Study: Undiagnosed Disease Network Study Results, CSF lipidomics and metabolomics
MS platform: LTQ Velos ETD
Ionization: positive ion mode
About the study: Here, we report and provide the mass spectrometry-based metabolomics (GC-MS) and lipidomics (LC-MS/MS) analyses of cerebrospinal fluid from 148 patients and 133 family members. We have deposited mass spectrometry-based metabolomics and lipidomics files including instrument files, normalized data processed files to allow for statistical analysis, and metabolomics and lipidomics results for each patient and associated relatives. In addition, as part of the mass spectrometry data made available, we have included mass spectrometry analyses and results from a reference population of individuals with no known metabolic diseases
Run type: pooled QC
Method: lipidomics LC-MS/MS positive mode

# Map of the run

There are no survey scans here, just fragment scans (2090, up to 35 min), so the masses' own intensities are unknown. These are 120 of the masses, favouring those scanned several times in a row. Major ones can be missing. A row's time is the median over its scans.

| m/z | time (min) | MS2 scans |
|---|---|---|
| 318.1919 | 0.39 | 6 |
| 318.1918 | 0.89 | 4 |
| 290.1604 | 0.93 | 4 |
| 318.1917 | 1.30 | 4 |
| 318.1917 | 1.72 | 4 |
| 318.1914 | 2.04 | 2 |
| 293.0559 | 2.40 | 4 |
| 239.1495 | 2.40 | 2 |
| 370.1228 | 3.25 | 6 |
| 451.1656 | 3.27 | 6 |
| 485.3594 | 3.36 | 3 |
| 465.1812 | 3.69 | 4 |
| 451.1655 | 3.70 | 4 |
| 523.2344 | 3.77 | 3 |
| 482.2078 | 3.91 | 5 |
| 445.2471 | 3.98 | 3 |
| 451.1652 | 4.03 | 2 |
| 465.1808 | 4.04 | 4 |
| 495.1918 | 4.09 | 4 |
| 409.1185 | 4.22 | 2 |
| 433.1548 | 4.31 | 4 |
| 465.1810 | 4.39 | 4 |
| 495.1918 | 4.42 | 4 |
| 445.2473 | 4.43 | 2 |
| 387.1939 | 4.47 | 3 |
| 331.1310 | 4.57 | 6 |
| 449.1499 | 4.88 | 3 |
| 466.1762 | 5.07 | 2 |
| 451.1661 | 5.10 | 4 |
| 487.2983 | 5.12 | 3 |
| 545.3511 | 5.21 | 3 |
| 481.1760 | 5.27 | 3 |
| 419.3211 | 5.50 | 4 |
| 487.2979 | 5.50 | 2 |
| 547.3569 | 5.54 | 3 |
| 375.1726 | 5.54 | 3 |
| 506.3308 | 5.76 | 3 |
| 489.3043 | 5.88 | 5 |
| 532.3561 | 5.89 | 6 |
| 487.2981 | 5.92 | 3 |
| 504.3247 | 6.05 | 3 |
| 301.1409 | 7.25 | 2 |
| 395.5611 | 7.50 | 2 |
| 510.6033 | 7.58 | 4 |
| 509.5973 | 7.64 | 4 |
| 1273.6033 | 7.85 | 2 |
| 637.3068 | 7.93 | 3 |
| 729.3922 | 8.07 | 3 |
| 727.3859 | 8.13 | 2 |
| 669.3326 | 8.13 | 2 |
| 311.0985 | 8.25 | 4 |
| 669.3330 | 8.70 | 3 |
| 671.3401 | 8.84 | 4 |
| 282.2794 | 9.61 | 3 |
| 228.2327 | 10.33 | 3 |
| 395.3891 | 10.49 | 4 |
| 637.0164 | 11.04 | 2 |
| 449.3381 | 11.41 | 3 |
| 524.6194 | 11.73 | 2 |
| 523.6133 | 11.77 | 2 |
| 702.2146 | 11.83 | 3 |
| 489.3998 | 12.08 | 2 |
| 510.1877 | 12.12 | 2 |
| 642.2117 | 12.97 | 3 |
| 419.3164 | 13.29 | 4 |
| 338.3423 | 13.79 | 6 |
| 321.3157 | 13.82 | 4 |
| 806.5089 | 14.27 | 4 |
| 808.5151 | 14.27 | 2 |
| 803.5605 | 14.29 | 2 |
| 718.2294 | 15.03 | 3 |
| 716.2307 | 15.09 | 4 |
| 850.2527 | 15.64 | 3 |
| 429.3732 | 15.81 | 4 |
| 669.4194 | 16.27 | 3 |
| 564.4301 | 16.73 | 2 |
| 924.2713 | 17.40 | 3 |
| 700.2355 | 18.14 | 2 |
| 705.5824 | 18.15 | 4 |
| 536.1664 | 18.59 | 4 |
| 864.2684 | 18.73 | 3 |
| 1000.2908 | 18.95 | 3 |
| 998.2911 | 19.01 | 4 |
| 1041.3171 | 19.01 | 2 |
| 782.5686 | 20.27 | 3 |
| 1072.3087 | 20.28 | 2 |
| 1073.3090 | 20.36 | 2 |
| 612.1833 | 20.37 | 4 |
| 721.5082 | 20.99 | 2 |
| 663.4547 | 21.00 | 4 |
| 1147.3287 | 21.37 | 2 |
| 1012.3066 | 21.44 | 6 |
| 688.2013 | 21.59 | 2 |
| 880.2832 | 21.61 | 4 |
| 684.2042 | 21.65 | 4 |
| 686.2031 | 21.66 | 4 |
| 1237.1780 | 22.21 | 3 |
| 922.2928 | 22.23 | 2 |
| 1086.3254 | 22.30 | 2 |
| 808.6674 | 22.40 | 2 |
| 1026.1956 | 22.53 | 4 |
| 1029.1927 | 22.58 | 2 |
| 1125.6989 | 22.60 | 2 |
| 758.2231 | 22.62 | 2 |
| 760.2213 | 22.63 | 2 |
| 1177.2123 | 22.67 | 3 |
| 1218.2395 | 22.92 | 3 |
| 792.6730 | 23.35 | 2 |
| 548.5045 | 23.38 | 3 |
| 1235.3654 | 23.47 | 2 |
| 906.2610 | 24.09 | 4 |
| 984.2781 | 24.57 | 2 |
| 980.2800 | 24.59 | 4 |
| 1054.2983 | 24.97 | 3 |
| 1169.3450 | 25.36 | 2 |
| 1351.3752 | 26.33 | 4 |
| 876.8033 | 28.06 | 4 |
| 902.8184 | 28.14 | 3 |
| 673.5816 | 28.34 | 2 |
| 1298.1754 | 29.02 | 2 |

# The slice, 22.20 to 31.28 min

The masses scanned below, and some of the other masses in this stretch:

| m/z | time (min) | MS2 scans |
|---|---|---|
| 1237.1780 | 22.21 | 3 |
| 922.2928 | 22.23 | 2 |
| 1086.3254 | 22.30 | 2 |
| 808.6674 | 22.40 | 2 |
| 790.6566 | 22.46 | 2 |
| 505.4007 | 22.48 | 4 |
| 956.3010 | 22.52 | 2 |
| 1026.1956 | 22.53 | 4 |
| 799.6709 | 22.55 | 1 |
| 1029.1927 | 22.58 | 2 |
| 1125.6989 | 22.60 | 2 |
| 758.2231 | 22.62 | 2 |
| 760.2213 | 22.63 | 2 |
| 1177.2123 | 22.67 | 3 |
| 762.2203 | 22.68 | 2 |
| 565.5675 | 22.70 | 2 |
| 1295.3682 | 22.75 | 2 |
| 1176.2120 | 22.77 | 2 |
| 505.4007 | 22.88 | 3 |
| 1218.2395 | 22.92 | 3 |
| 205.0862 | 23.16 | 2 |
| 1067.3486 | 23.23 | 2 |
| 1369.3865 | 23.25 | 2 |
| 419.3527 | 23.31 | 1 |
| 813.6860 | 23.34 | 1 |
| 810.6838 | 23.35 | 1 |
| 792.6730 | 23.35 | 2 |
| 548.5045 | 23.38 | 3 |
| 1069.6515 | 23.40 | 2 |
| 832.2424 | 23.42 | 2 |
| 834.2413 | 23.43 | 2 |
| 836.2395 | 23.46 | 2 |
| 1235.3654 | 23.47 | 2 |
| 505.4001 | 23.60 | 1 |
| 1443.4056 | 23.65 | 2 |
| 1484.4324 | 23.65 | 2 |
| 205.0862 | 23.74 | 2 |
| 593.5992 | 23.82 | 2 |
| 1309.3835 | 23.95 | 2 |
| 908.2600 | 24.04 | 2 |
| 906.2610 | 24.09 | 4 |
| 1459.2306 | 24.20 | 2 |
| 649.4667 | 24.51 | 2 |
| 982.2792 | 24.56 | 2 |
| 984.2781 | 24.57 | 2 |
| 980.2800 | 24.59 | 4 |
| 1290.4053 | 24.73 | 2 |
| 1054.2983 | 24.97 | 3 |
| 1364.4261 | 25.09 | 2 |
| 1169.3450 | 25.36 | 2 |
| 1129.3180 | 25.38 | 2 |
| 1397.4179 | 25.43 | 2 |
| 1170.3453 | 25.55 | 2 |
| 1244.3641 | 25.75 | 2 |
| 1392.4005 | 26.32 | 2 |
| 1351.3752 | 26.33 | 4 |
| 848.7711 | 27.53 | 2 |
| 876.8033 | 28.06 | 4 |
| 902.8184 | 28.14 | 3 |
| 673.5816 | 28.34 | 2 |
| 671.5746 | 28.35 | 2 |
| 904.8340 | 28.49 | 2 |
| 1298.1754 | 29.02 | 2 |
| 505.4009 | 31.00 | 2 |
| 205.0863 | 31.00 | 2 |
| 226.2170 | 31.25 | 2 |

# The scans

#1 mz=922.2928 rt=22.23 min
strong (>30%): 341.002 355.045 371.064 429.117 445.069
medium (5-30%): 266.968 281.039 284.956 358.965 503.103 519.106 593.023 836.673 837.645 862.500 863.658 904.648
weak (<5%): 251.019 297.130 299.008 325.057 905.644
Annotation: Reads as siloxane background ion. A better scan would help confirm this. Confidence 0.93.

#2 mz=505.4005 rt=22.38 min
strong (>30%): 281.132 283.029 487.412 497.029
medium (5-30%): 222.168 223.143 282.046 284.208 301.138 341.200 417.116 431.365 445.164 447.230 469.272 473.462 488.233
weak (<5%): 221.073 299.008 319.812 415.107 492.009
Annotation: Ion formula probably C30H53N2O4+. A better scan would help confirm this. Much of the strong signal is not assigned to this ion.

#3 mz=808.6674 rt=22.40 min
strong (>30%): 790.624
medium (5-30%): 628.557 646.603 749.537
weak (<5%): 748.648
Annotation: Ion formula probably C48H90NO8+.

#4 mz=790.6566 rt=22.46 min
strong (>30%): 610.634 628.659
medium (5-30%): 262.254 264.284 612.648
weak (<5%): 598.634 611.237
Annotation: The ion is C48H88NO7+. A better scan would help confirm this.

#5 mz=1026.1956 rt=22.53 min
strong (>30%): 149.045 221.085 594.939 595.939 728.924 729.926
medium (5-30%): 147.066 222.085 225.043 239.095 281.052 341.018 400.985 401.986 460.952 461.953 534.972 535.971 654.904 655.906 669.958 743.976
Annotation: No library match. Formula: undetermined. Small ions: 149.045 C5H9O5+, 147.066 C6H11O4+.

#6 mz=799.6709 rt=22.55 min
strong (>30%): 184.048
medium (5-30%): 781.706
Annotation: Ion formula probably C46H92N2O6P+. A better scan would help confirm this.

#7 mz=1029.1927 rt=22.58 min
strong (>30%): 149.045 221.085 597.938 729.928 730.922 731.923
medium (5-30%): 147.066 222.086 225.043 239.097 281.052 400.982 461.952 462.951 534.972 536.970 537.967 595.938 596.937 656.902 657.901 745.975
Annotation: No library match. Formula: undetermined. Small ions: 149.045 C5H9O5+, 147.066 C6H11O4+.

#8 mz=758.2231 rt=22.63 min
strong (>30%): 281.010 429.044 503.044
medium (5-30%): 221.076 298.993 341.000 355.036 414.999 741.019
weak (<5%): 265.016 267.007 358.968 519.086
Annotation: Reads as siloxane background ion. A better scan would help confirm this. Confidence 0.93.

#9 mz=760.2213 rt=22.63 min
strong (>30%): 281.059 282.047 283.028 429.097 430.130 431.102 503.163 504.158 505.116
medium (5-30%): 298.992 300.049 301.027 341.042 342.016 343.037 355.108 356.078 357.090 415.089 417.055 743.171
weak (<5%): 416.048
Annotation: Reads as siloxane background ion. A better scan would help confirm this. Confidence 0.93.

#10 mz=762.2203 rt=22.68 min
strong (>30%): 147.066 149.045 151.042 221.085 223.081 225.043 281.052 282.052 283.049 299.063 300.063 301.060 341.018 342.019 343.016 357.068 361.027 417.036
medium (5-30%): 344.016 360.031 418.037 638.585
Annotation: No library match. Formula: undetermined. Small ions: 149.045 C5H9O5+, 147.066 C6H11O4+.

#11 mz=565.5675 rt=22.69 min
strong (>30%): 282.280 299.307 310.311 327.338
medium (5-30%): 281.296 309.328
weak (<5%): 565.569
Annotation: [M+H]+ of C36H72N2O2; probably N-[2-(hexadecanoylamino)ethyl]octadecanamide, CCCCCCCCCCCCCCCCCC(=O)NCCNC(=O)CCCCCCCCCCCCCCC or a near isomer. Confidence 0.73. Class: Fatty Acyls.
Peak assignments: 281.296 C18H37N2+ | 282.280 C18H36NO+ | 299.307 C18H39N2O+ | 309.328 C20H41N2+ | 310.311 C20H40NO+ | 327.338 C20H43N2O+ | 565.569 C36H73N2O2+ (precursor)

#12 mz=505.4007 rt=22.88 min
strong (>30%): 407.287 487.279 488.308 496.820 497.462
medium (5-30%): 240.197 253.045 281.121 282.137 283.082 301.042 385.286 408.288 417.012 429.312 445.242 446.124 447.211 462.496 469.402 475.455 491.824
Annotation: Ion formula probably C30H53N2O4+. A better scan would help confirm this.

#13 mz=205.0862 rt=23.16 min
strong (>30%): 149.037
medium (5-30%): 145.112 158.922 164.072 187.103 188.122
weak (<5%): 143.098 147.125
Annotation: Ion formula probably C12H13O3+. A better scan would help confirm this. Much of the strong signal is not assigned to this ion.

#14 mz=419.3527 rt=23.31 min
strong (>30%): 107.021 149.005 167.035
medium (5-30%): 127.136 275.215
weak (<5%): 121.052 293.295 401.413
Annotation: Ion formula probably C27H47O3+. A better scan would help confirm this. Much of the strong signal is not assigned to this ion.

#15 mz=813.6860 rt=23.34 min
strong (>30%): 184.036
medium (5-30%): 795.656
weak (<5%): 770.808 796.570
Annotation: Ion formula probably C47H94N2O6P+. A better scan would help confirm this.

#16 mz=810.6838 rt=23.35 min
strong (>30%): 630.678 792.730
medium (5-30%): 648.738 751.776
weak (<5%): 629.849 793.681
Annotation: Ion formula probably C48H92NO8+. Much of the strong signal is not assigned to this ion.

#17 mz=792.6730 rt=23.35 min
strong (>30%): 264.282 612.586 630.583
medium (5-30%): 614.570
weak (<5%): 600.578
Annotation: Probably HexCer 42:2;O2, C48H91NO8, as [M+H-H2O]+. A better scan would help confirm this. Confidence 0.76.
Peak assignments: 612.586 C42H76O2+• | 630.583 C41H76NO3+

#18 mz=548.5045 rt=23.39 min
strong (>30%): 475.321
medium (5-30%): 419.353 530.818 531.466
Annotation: The ion is C35H66NO3+. A better scan would help confirm this. Much of the strong signal is not assigned to this ion.

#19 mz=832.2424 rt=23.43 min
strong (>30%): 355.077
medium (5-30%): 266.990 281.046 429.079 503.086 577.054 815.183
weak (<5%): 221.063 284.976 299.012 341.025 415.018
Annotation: Reads as siloxane background ion. A better scan would help confirm this. Confidence 0.93.

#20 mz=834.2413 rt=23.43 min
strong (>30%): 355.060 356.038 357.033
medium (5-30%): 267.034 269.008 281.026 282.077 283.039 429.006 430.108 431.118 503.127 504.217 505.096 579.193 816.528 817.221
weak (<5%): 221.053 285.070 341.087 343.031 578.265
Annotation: Reads as siloxane background ion. A better scan would help confirm this. Confidence 0.93.

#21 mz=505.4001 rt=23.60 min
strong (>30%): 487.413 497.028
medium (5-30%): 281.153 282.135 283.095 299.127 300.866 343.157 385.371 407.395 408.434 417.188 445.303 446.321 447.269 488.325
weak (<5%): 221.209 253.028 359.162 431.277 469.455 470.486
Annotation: Ion formula probably C30H53N2O4+. A better scan would help confirm this. Much of the strong signal is not assigned to this ion.

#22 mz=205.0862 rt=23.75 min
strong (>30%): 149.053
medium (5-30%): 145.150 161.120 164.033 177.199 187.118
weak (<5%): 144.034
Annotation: The ion is C12H13O3+. A better scan would help confirm this. Much of the strong signal is not assigned to this ion.

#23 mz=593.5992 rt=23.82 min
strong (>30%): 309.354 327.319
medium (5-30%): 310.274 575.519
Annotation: Ion formula probably C38H77N2O2+. A better scan would help confirm this.

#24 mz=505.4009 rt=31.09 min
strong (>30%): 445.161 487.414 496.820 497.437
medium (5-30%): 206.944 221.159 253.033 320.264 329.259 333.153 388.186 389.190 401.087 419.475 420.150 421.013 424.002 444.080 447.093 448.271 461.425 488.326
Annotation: Ion formula probably C30H53N2O4+. A better scan would help confirm this. Much of the strong signal is not assigned to this ion.

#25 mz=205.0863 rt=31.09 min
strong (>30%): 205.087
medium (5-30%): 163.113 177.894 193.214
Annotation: Ion formula probably C12H13O3+.

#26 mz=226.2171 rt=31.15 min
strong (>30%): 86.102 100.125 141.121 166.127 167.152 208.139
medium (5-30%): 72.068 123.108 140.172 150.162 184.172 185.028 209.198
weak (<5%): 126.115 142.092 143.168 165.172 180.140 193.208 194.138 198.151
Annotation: Ion formula probably C14H28NO+. A better scan would help confirm this. Much of the strong signal is not assigned to this ion.

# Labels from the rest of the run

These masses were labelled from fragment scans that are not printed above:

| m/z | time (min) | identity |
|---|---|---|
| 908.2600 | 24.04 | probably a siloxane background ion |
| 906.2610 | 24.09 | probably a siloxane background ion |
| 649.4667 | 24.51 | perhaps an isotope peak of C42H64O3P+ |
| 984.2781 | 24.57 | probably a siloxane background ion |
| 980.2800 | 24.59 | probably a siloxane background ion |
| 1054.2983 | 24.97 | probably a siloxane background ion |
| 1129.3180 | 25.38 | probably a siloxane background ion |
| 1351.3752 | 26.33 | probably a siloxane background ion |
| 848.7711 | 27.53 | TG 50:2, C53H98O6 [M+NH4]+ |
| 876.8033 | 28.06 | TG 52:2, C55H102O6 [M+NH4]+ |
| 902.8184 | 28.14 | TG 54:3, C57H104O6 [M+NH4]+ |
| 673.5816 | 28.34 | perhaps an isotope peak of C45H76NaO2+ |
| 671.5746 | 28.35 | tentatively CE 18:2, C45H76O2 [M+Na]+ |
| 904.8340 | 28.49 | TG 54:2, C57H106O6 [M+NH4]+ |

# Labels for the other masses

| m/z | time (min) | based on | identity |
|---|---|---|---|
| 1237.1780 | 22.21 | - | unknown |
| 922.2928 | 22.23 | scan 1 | probably a siloxane background ion |
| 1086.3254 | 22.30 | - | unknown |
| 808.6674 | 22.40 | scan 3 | tentatively C48H90NO8+ |
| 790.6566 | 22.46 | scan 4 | probably C48H88NO7+ |
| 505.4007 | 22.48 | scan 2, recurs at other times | tentatively C30H53N2O4+ (the spectrum may be mixed) (perhaps background, or a peak's tail) |
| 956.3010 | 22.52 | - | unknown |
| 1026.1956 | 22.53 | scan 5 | unknown |
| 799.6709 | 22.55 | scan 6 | tentatively C46H92N2O6P+ |
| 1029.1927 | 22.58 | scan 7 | unknown |
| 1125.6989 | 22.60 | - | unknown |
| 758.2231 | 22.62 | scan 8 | probably a siloxane background ion |
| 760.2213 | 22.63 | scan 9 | probably a siloxane background ion |
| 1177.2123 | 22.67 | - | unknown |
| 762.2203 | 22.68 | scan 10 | unknown |
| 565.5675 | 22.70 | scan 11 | likely N-[2-(hexadecanoylamino)ethyl]octadecanamide or an isomer, C36H72N2O2 [M+H]+, usually a lab contaminant |
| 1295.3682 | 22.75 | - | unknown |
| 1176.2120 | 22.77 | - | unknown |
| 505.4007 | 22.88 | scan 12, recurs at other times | tentatively C30H53N2O4+ (perhaps background, or a peak's tail) |
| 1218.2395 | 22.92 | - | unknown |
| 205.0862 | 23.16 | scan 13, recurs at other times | tentatively C12H13O3+ (the spectrum may be mixed) (perhaps background, or a peak's tail) |
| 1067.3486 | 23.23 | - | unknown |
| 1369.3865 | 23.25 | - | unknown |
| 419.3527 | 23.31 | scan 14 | tentatively C27H47O3+ (the spectrum may be mixed) |
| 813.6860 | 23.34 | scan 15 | tentatively C47H94N2O6P+ |
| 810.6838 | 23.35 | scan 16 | tentatively C48H92NO8+ (the spectrum may be mixed) |
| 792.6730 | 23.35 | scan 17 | likely HexCer 42:2;O2, C48H91NO8 [M+H-H2O]+ |
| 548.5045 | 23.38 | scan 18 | probably C35H66NO3+ (the spectrum may be mixed) |
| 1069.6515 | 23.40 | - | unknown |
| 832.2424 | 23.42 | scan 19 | probably a siloxane background ion |
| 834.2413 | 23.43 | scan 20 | probably a siloxane background ion |
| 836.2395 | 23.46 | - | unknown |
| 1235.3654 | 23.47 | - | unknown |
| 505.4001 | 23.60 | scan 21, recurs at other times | tentatively C30H53N2O4+ (the spectrum may be mixed) (perhaps background, or a peak's tail) |
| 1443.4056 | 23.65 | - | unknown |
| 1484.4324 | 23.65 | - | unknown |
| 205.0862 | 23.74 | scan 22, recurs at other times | probably C12H13O3+ (the spectrum may be mixed) (perhaps background, or a peak's tail) |
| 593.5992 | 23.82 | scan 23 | tentatively C38H77N2O2+ |
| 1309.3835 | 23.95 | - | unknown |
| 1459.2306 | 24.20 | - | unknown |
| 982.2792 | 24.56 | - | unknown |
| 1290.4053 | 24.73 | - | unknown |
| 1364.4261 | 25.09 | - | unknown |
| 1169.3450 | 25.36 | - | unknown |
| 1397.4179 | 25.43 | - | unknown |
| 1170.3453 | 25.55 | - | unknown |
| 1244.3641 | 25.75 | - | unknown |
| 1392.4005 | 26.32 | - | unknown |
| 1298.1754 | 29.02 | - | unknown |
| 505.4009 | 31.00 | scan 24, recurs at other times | tentatively C30H53N2O4+ (the spectrum may be mixed) (perhaps background, or a peak's tail) |
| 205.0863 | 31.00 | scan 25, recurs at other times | tentatively C12H13O3+ (perhaps background, or a peak's tail) |
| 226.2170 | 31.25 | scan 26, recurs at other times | tentatively C14H28NO+ (the spectrum may be mixed) (perhaps background, or a peak's tail) |